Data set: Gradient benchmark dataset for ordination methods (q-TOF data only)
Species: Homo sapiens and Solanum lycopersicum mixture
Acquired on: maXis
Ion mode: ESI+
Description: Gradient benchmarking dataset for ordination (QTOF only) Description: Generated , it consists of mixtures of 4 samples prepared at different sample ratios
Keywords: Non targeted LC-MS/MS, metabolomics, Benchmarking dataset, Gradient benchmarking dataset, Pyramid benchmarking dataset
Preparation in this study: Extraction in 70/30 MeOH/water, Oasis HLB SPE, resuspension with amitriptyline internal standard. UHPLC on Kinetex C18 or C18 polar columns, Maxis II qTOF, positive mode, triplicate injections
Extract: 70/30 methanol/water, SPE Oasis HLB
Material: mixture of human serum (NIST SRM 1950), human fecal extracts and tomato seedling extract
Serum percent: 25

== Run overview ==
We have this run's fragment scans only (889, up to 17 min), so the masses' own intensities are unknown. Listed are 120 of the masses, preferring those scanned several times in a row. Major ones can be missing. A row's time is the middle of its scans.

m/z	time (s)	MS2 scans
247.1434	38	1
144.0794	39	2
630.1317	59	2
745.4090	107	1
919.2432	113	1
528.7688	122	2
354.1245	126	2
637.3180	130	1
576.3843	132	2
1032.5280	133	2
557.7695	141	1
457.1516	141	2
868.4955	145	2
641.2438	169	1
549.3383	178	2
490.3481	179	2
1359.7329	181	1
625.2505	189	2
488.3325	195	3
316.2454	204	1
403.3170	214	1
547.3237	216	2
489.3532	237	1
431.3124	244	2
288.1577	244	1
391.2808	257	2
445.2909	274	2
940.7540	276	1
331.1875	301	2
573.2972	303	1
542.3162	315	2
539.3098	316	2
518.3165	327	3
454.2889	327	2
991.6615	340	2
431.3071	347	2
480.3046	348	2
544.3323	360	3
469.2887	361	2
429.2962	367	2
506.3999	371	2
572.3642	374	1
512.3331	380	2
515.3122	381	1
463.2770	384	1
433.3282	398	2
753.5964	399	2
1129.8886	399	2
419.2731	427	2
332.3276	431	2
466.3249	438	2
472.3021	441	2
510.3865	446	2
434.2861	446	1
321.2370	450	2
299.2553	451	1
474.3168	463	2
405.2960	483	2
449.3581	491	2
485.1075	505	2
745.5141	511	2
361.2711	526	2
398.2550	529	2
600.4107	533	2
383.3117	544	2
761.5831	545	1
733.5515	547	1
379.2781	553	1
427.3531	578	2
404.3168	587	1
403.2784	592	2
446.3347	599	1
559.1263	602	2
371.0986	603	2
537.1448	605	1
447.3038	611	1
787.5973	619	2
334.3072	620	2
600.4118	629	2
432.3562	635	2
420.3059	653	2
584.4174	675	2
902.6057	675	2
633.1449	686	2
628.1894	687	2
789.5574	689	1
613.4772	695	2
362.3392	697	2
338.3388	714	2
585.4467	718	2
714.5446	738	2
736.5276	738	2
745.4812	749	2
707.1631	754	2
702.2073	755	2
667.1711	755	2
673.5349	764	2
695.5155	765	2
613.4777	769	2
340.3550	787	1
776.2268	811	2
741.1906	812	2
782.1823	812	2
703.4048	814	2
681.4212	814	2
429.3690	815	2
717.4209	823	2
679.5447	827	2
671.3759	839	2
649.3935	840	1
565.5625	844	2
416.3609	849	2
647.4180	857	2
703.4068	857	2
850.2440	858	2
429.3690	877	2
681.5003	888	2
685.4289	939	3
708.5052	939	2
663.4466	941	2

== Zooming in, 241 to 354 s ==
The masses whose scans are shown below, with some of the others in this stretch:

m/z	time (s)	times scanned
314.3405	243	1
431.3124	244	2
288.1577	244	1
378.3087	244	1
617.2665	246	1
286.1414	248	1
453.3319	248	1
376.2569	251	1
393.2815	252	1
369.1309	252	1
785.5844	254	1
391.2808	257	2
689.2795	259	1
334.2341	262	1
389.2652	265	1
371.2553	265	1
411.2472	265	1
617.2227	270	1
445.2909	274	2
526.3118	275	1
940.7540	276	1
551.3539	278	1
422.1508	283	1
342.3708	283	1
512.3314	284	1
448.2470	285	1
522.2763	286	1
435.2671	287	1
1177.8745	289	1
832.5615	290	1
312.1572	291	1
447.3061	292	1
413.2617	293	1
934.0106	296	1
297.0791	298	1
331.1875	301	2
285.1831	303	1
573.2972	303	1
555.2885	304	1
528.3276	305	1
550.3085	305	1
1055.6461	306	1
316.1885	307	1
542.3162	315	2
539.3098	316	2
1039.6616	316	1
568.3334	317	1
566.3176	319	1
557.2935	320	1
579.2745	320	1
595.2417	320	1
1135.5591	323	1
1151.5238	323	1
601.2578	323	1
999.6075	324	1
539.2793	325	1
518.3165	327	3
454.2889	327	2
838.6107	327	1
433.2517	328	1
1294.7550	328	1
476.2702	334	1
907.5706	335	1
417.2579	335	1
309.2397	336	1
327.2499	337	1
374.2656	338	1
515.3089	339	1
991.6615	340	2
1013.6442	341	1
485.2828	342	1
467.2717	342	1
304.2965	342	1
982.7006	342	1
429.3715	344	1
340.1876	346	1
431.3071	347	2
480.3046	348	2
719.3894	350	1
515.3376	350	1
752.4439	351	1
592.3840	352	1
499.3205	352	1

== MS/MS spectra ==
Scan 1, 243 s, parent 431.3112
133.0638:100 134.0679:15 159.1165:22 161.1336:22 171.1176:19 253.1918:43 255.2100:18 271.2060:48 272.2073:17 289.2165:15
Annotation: Composition C27H43O4+; not identified further. Estimated probability 0.96.
Peak assignments: 133.0638 = C9H9O+ | 159.1165 = C12H15+ | 255.2100 = C19H27+ (C8H16O4 lost) | 271.2060 = C19H27O+ (C8H16O3 lost) | 289.2165 = C19H29O2+ (C8H14O2 lost)

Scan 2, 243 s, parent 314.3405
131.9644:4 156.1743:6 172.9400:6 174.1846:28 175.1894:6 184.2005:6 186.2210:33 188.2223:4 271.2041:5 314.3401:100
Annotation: Tentatively decyl-(8-hydroxyoctyl)-dimethylazanium, CCCCCCCCCC[N+](C)(C)CCCCCCCCO or a related isomer (C20H44NO, [M]+). Estimated probability 0.63.
Peak assignments: 156.1743 = C10H22N+ (C10H22O lost) | 174.1846 = C10H24NO+ (C10H20 lost) | 186.2210 = C12H28N+ (C8H16O lost) | 314.3401 = C20H44NO+ precursor

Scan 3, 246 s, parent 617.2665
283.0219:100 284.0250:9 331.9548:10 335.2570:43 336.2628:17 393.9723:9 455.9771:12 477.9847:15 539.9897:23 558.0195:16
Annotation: C27H47NaO12P+; most likely C27H47O12P as [M+Na]+. No structure assigned. Estimated probability 0.90. Likely class: Glycerophospholipids. A better scan would help confirm this.
Peak assignments: 335.2570 = C21H35O3+

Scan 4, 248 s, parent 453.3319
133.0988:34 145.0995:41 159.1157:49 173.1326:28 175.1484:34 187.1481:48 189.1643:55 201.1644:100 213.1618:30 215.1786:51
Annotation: Fragments with one fitting formula: 173.1326 C13H17+, 159.1157 C12H15+. Formula: undetermined. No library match.

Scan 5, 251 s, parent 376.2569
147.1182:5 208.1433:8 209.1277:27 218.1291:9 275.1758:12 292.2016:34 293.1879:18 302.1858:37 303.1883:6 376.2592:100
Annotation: Tentatively CC(C)(C)C(=O)Nc1cc(NC(=O)C(C)(C)C)cc(NC(=O)C(C)(C)C)c1 or a related isomer (C21H33N3O3, [M+H]+). Estimated probability 0.52. Likely class: Benzene and substituted derivatives.
Peak assignments: 208.1433 = C11H18N3O+ (C10H16O2 lost) | 209.1277 = C11H17N2O2+ (C10H17NO lost) | 275.1758 = C16H23N2O2+ (C5H11NO lost) | 292.2016 = C16H26N3O2+ (C5H8O lost) | 302.1858 = C17H24N3O2+ (C4H10O lost) | 376.2592 = C21H34N3O3+ precursor
Structure candidates for C21H33N3O3 [M+H]+, most likely first: CC(C)(C)C(=O)Nc1cc(NC(=O)C(C)(C)C)cc(NC(=O)C(C)(C)C)c1 (0.40) | something else (0.60)

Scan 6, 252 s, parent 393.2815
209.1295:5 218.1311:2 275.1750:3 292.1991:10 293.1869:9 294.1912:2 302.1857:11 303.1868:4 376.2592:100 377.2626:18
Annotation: Tentatively CC(C)(C)C(=O)Nc1cc(NC(=O)C(C)(C)C)cc(NC(=O)C(C)(C)C)c1 or a related isomer (C21H33N3O3, [M+NH4]+). Estimated probability 0.52. Likely class: Benzene and substituted derivatives.
Peak assignments: 302.1857 = C19H26O3+• | 376.2592 = C21H34N3O3+ (NH3 lost)
Structure candidates for C21H33N3O3 [M+NH4]+, most likely first: CC(C)(C)C(=O)Nc1cc(NC(=O)C(C)(C)C)cc(NC(=O)C(C)(C)C)c1 (0.39) | N-[3,5-bis(2-methylbutanoylamino)phenyl]-2-methylbutanamide, CCC(C)C(=O)Nc1cc(NC(=O)C(C)CC)cc(NC(=O)C(C)CC)c1 (0.05) | something else (0.56)

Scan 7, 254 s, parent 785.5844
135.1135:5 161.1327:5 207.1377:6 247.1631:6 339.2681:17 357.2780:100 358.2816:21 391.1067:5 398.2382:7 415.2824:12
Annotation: Composition C48H81O8+; not identified further. A better scan would help confirm this. Estimated probability 0.98.
Peak assignments: 161.1327 = C12H17+ | 207.1377 = C13H19O2+ | 339.2681 = C24H35O+ | 357.2780 = C24H37O2+ | 415.2824 = C26H39O4+
Structure candidates for C24H40O4 [2M+H]+, most likely first: Hyodeoxycholic acid, CC(CCC(=O)O)C1CCC2C3CC(O)C4CC(O)CCC4(C)C3CCC12C (0.24) | Deoxycholic acid, CC(CCC(=O)O)C1CCC2C3CCC4CC(O)CCC4(C)C3CC(O)C12C (0.12) | CC(CCC(=O)O)C1CCC2C3CCC4CC(O)CCC4(C)C3C(O)CC12C (0.08) | ChenoDeoxyCholic acid, CC(CCC(=O)O)C1CCC2C3C(O)CC4CC(O)CCC4(C)C3CCC12C (0.07) | 1beta,3alpha-Dihydroxy-5beta-cholan-24-oic Acid, CC(CCC(=O)O)C1CCC2C3CCC4CC(O)CC(O)C4(C)C3CCC12C (0.06) | something else (0.43)

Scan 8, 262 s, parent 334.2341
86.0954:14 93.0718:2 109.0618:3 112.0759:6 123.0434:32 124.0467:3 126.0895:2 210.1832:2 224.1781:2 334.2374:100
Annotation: C20H32NO3+; most likely C20H31NO3 as [M+H]+. No structure assigned. A better scan would help confirm this. Estimated probability 0.81.
Peak assignments: 86.0954 = C5H12N+ | 112.0759 = C6H10NO+ | 123.0434 = C7H7O2+ | 334.2374 = C20H32NO3+ precursor
Structure candidates for C20H31NO3 [M+H]+, most likely first: O=C(CCCCCCCCc1ccc(O)c(O)c1)N1CCCCC1 (in silico) (0.19) | something else (0.81)

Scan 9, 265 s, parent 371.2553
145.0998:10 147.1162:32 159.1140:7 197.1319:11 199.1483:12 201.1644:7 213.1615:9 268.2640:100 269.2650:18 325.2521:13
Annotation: Composition C24H35O3+; not identified further. Another ion of the same compound would help confirm this. Much of the strong signal is not assigned to this ion.

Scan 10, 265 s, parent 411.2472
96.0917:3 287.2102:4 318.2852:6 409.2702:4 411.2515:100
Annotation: Composition C24H36NaO4+; not identified further. Another ion of the same compound would help confirm this.

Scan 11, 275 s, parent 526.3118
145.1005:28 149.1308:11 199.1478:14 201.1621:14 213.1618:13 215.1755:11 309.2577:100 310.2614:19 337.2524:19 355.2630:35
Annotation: Fragments with one fitting formula: 145.1005 C11H13+. Formula: undetermined. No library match.

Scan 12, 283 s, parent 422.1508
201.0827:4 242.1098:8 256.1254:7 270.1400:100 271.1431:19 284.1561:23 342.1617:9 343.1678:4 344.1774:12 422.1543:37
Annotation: Tentatively CC(C)c1nc(N(C)S(C)(=O)=O)nc(-c2ccc(F)cc2)c1C=CC1OCCO1 or a related isomer (C20H24FN3O4S, [M+H]+). Estimated probability 0.52.
Peak assignments: 270.1400 = C16H17FN3+ (C4H8O4S lost) | 344.1774 = C19H23FN3O2+ (CH2O2S lost) | 422.1543 = C20H25FN3O4S+ precursor

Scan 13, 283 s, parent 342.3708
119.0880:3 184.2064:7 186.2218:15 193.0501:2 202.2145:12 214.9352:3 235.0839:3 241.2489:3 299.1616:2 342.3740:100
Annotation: Best ion formula, uncertain: C22H48NO+. A better scan would help confirm this.

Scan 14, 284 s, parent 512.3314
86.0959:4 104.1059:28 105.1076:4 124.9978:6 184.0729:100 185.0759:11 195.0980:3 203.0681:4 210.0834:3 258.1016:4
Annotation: A weak lead: LPC 16:0;O, C24H50NO8P, [M+H]+. Estimated probability 0.94.
Peak assignments: 104.1059 = C5H14NO+ | 184.0729 = C5H15NO4P+

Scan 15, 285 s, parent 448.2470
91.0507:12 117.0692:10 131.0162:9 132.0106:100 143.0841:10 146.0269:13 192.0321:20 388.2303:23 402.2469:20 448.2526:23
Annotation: Fragments with one fitting formula: 117.0692 C9H9+. Formula: undetermined. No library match.

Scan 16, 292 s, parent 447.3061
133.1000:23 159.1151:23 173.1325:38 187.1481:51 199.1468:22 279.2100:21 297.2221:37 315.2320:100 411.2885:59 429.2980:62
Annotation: C27H43O5+; most likely C27H42O5 as [M+H]+. No structure assigned. Estimated probability 0.91. Likely class: Prenol lipids.
Peak assignments: 133.1000 = C10H13+ | 173.1325 = C13H17+ | 187.1481 = C14H19+ | 199.1468 = C15H19+ | 315.2320 = C21H31O2+ (C6H12O3 lost) | 411.2885 = C27H39O3+ (2 H2O lost) | 429.2980 = C27H41O4+ (H2O lost)
Structure candidates for C27H42O5 [M+H]+, most likely first: CC1CCC2(OC1)OC1CC3C4CCC5CC(O)C(O)CC5(C)C4CC(=O)C3(C)C1C2C (0.25) | CC1CCC2(OC1)OC1CC3C4CCC5CC(O)CCC5(C)C4CC(=O)C3(C)C1(O)C2C (0.12) | CC1CCC2(OC1)OC1(O)CC3C4CCC5CC(O)CCC5(C)C4CC(=O)C3(C)C1C2C (0.04) | something else (0.59)

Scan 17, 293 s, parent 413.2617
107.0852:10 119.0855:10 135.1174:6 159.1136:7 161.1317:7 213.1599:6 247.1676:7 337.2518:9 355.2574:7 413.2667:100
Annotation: C24H38NaO4+; most likely C24H38O4 as [M+Na]+. No structure assigned. Estimated probability 0.84. Likely class: Steroids and steroid derivatives.
Peak assignments: 107.0852 = C8H11+ | 119.0855 = C9H11+ | 135.1174 = C10H15+ | 161.1317 = C12H17+ | 247.1676 = C16H23O2+ (C8H15NaO2 lost) | 337.2518 = C24H33O+ | 413.2667 = C24H38NaO4+ precursor
Structure candidates for C24H38O4 [M+Na]+, most likely first: 3a,7k-chenodeoxy-cholic-acid, CC(CCC(=O)O)C1CCC2C3C(=O)CC4CC(O)CCC4(C)C3CCC12C (0.28) | 12-Ketolithocholic acid, CC(CCC(=O)O)C1CCC2C3CCC4CC(O)CCC4(C)C3CC(=O)C12C (0.10) | Apocholic acid, CC(CCC(=O)O)C1CCC2=C3CCC4CC(O)CCC4(C)C3CC(O)C21C (0.08) | something else (0.54)

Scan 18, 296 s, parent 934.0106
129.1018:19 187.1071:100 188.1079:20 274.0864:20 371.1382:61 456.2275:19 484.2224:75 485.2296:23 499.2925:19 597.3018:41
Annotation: Fragments with one fitting formula: 129.1018 C6H13N2O+. Formula: undetermined. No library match.

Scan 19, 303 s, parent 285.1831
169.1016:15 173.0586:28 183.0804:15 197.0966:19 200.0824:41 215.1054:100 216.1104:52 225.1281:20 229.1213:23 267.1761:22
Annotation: Best ion formula, uncertain: C19H25O2+. A better scan would help confirm this. Estimated probability 0.77.
Peak assignments: 169.1016 = C13H13+ (C6H12O2 lost) | 173.0586 = C11H9O2+ (C8H16 lost) | 183.0804 = C13H11O+ (C6H14O lost) | 200.0824 = C13H12O2+• | 215.1054 = C14H15O2+ (C5H10 lost) | 229.1213 = C15H17O2+ (C4H8 lost)

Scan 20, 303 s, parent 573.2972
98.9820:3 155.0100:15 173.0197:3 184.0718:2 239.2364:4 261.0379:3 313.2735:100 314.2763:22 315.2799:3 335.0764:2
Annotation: Lipid LPI 16:0 (C25H49O12P, [M+H]+); chains and positions are not fixed. Estimated probability 0.99.
Peak assignments: 155.0100 = C3H8O5P+ | 239.2364 = C16H31O+ | 313.2735 = C19H37O3+

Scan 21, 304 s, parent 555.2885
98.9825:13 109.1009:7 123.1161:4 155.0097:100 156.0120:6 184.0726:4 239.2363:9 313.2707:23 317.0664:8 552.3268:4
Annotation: Likely the lipid LPI 16:0 (C25H49O12P, [M+H-H2O]+). Estimated probability 0.71.
Peak assignments: 109.1009 = C8H13+ | 123.1161 = C9H15+ | 155.0097 = C3H8O5P+ | 239.2363 = C16H31O+

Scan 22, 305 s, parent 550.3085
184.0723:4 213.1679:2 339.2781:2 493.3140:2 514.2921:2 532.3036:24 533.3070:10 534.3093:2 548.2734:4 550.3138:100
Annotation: C31H45NNaO6+; most likely C31H45NO6 as [M+Na]+. No structure assigned. Estimated probability 0.91. Likely class: Steroids and steroid derivatives. A better scan would help confirm this.
Peak assignments: 493.3140 = C29H44NNaO4+• | 532.3036 = C31H43NNaO5+ (H2O lost) | 550.3138 = C31H45NNaO6+ precursor
Structure candidates for C31H45NO6 [M+Na]+, most likely first: CC(CCC(=O)Nc1ccc(O)c(C(=O)O)c1)C1CCC2C3CCC4CC(O)CCC4(C)C3CC(O)C12C (in silico) (0.13) | CC(CCC(=O)Nc1ccc(O)c(C(=O)O)c1)C1CCC2C3C(O)CC4CC(O)CCC4(C)C3CCC12C (0.09) | something else (0.78)

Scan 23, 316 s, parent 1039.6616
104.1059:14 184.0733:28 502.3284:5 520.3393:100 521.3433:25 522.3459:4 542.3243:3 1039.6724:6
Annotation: Best ion formula, uncertain: C52H101N2O14P2+. Much of the strong signal is not assigned to this ion.

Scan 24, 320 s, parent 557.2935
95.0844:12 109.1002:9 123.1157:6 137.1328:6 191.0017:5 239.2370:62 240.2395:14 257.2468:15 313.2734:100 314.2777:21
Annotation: A weak lead: SQMG 16:0, C25H48O11S, [M+H]+. Estimated probability 0.66.
Peak assignments: 95.0844 = C7H11+ | 109.1002 = C8H13+ | 123.1157 = C9H15+ | 137.1328 = C10H17+ | 239.2370 = C16H31O+ | 257.2468 = C16H33O2+ | 313.2734 = C19H37O3+

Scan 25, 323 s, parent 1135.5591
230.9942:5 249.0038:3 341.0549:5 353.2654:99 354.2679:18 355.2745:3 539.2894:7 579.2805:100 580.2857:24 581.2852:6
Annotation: Appears at about the same time as scan 24, and together they fit one molecule, C25H48O11S, as [M+H]+ there and [2M+Na]+ here. The ion is then C50H96NaO22S2+.

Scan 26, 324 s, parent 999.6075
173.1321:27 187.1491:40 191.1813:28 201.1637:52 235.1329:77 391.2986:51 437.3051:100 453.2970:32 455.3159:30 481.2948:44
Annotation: Fragments with one fitting formula: 173.1321 C13H17+. Formula: undetermined. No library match.

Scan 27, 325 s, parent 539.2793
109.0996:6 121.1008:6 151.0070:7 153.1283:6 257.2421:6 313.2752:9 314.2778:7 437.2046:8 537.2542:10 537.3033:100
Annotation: Fragments with one fitting formula: 121.1008 C9H13+. Formula: undetermined. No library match.

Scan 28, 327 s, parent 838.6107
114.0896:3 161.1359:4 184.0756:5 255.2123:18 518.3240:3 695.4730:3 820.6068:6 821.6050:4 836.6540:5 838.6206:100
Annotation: Precursor loses H2O to 820.6068. Formula: undetermined. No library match.

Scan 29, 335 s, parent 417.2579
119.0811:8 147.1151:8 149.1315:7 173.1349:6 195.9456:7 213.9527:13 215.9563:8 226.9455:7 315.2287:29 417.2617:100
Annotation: Fragments with one fitting formula: 149.1315 C11H17+, 119.0811 C4H11N2O2+. Formula: undetermined. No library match.

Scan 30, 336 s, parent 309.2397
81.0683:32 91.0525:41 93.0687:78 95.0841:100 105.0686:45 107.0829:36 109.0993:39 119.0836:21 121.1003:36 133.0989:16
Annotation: Composition C19H33O3+; not identified further. A better scan would help confirm this.

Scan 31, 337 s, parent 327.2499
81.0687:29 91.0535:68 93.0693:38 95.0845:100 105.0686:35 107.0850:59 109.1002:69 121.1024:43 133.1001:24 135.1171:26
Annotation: C19H35O4+; most likely C19H34O4 as [M+H]+. No structure assigned. Estimated probability 0.78. Likely class: Fatty Acyls.
Peak assignments: 81.0687 = C6H9+ | 91.0535 = C7H7+ | 93.0693 = C7H9+ | 95.0845 = C7H11+ | 105.0686 = C8H9+ | 107.0850 = C8H11+ | 109.1002 = C8H13+ | 133.1001 = C10H13+ | 135.1171 = C10H15+ (C9H20O4 lost)

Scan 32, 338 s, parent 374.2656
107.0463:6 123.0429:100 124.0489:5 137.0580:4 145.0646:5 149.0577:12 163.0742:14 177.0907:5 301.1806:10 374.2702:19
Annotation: Best ion formula, uncertain: C23H36NO3+. A better scan would help confirm this. Estimated probability 0.76.
Peak assignments: 123.0429 = C7H7O2+ | 145.0646 = C10H9O+ | 163.0742 = C10H11O2+ | 177.0907 = C11H13O2+ (C12H23NO lost) | 374.2702 = C23H36NO3+ precursor

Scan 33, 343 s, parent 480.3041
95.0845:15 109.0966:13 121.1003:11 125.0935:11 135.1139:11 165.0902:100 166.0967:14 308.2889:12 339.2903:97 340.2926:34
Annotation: Composition C23H47NO7P+; not identified further. A better scan would help confirm this.

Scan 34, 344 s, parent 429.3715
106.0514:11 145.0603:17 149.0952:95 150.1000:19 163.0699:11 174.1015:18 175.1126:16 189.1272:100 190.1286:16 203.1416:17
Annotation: Fragments with one fitting formula: 174.1015 C10H12N3+, 145.0603 C5H9N2O3+. Formula: undetermined. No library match.

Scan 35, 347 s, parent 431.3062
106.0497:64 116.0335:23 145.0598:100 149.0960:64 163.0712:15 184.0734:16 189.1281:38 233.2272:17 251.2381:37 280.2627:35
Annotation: C22H43N2O6+; most likely C22H42N2O6 as [M+H]+. No structure assigned. Estimated probability 0.95. Likely class: Carboxylic acids and derivatives.
Peak assignments: 106.0497 = C3H8NO3+ | 116.0335 = C4H6NO3+ | 145.0598 = C5H9N2O3+ | 149.0960 = C10H13O+ | 163.0712 = C5H11N2O4+ | 280.2627 = C18H34NO+ (C4H9NO5 lost)

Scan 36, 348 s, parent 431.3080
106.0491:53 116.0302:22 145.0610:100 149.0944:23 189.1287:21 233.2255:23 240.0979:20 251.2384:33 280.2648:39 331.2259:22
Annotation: Tentatively N-3-hydroxy-13-methyl-hexadecanoyl glycyl-serine, CC(C)CCCCCCCCCCCC(O)CC(=O)NCC(=O)NC(CO)C(=O)O or a related isomer (C22H42N2O6, [M+H]+). Estimated probability 0.59. Likely class: Carboxylic acids and derivatives. A better scan would help confirm this.
Peak assignments: 106.0491 = C3H8NO3+ | 145.0610 = C5H9N2O3+ | 233.2255 = C17H29+ (C5H14N2O6 lost) | 331.2259 = C21H31O3+

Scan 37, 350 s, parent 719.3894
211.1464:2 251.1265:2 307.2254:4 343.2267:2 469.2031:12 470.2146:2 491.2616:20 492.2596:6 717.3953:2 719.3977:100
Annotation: Formula: undetermined. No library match.

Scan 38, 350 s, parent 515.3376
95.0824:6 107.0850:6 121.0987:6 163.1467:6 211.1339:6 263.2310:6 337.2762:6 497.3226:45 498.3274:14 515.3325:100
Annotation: Fragments with one fitting formula: 107.0850 C8H11+. Formula: undetermined. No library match.

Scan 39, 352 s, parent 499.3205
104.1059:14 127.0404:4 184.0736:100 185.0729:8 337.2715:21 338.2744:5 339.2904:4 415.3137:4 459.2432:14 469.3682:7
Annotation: Precursor loses C6H10O5 to 337.2715. Fragments with one fitting formula: 104.1059 C5H14NO+. Formula: undetermined. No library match.

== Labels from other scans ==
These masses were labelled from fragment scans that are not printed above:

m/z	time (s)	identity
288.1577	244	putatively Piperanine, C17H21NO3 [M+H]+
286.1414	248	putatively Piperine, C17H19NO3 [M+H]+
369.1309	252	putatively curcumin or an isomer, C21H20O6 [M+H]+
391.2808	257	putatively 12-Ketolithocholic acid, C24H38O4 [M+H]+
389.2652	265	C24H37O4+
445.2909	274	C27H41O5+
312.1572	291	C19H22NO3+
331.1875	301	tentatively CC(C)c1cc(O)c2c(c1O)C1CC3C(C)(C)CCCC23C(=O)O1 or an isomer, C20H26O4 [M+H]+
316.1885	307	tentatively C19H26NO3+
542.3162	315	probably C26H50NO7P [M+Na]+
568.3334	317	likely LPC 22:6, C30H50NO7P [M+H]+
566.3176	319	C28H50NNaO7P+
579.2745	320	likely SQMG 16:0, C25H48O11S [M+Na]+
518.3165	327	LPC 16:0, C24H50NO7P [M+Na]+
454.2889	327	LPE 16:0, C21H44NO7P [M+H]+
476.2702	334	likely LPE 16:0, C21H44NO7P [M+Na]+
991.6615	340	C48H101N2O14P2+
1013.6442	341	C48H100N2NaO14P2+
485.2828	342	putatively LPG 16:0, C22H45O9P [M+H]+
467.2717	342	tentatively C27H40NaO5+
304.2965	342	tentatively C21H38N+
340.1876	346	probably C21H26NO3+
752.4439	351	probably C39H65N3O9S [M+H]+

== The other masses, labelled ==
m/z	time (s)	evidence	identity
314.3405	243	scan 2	tentatively decyl-(8-hydroxyoctyl)-dimethylazanium or an isomer, C20H44NO [M]+, usually a lab contaminant
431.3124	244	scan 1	C27H43O4+
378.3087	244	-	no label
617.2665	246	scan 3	probably C27H47O12P [M+Na]+
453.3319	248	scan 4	no label
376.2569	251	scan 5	tentatively CC(C)(C)C(=O)Nc1cc(NC(=O)C(C)(C)C)cc(NC(=O)C(C)(C)C)c1 or an isomer, C21H33N3O3 [M+H]+, usually a lab contaminant
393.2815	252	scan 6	tentatively CC(C)(C)C(=O)Nc1cc(NC(=O)C(C)(C)C)cc(NC(=O)C(C)(C)C)c1 or an isomer, C21H33N3O3 [M+NH4]+, usually a lab contaminant
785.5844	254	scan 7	probably C48H81O8+
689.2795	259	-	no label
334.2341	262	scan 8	probably C20H31NO3 [M+H]+
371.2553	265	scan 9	probably C24H35O3+ (the spectrum may be mixed)
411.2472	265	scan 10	probably C24H36NaO4+
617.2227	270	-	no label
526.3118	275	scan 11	no label
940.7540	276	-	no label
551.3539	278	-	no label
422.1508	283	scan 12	tentatively CC(C)c1nc(N(C)S(C)(=O)=O)nc(-c2ccc(F)cc2)c1C=CC1OCCO1 or an isomer, C20H24FN3O4S [M+H]+
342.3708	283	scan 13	tentatively C22H48NO+
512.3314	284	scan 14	tentatively LPC 16:0;O, C24H50NO8P [M+H]+
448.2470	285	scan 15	no label
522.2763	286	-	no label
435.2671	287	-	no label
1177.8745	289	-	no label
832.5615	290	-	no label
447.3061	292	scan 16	probably C27H42O5 [M+H]+
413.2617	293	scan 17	probably C24H38O4 [M+Na]+
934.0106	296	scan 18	no label
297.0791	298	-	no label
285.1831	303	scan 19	tentatively C19H25O2+
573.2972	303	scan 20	LPI 16:0, C25H49O12P [M+H]+
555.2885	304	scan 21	likely LPI 16:0, C25H49O12P [M+H-H2O]+
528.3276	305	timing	probably [M+H]+ of the molecule that gives 550.3085 (C31H45NO6)
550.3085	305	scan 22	probably C31H45NO6 [M+Na]+
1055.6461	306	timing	probably [2M+H]+ of the molecule that gives 550.3085 (C31H45NO6)
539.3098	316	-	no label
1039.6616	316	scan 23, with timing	probably [2M+H]+ of the molecule that gives 542.3162 (C26H50NO7P)
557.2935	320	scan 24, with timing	probably [M+H]+ of the molecule that gives 579.2745 (likely SQMG 16:0)
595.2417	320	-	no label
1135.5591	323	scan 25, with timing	probably [2M+Na]+ of the molecule that gives 579.2745 (likely SQMG 16:0)
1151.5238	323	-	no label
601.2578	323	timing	probably [M+2Na-H]+ of the molecule that gives 579.2745 (likely SQMG 16:0)
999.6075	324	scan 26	no label
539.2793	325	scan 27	no label
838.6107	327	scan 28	no label
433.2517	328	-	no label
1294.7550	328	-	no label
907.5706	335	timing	probably [2M+H]+ of the molecule that gives 476.2702 (likely LPE 16:0)
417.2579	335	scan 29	no label
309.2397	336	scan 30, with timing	probably [M+H-H2O]+ of the molecule that gives 327.2499 (C19H34O4)
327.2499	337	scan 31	probably C19H34O4 [M+H]+
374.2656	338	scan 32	tentatively C23H36NO3+
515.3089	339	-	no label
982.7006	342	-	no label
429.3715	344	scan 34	no label
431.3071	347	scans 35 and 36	tentatively N-3-hydroxy-13-methyl-hexadecanoyl glycyl-serine or an isomer, C22H42N2O6 [M+H]+
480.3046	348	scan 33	probably C23H47NO7P+
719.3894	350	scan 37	no label
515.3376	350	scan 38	no label
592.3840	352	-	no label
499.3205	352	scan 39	no label

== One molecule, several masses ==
- At 305 s, 3 masses probably come from one molecule, C31H45NO6: 550.3085 [M+Na]+, 528.3276 [M+H]+ and 1055.6461 [2M+H]+.
- At 315 s, 2 masses probably come from one molecule, C26H50NO7P: 542.3162 [M+Na]+ and 1039.6616 [2M+H]+.
- At 320 s, 4 masses probably come from one molecule, likely SQMG 16:0 (C25H48O11S): 579.2745 [M+Na]+, 557.2935 [M+H]+, 601.2578 [M+2Na-H]+ and 1135.5591 [2M+Na]+.
- At 334 s, 2 masses probably come from one molecule, likely LPE 16:0 (C21H44NO7P): 476.2702 [M+Na]+ and 907.5706 [2M+H]+.
- At 337 s, 2 masses probably come from one molecule, C19H34O4: 327.2499 [M+H]+ and 309.2397 [M+H-H2O]+.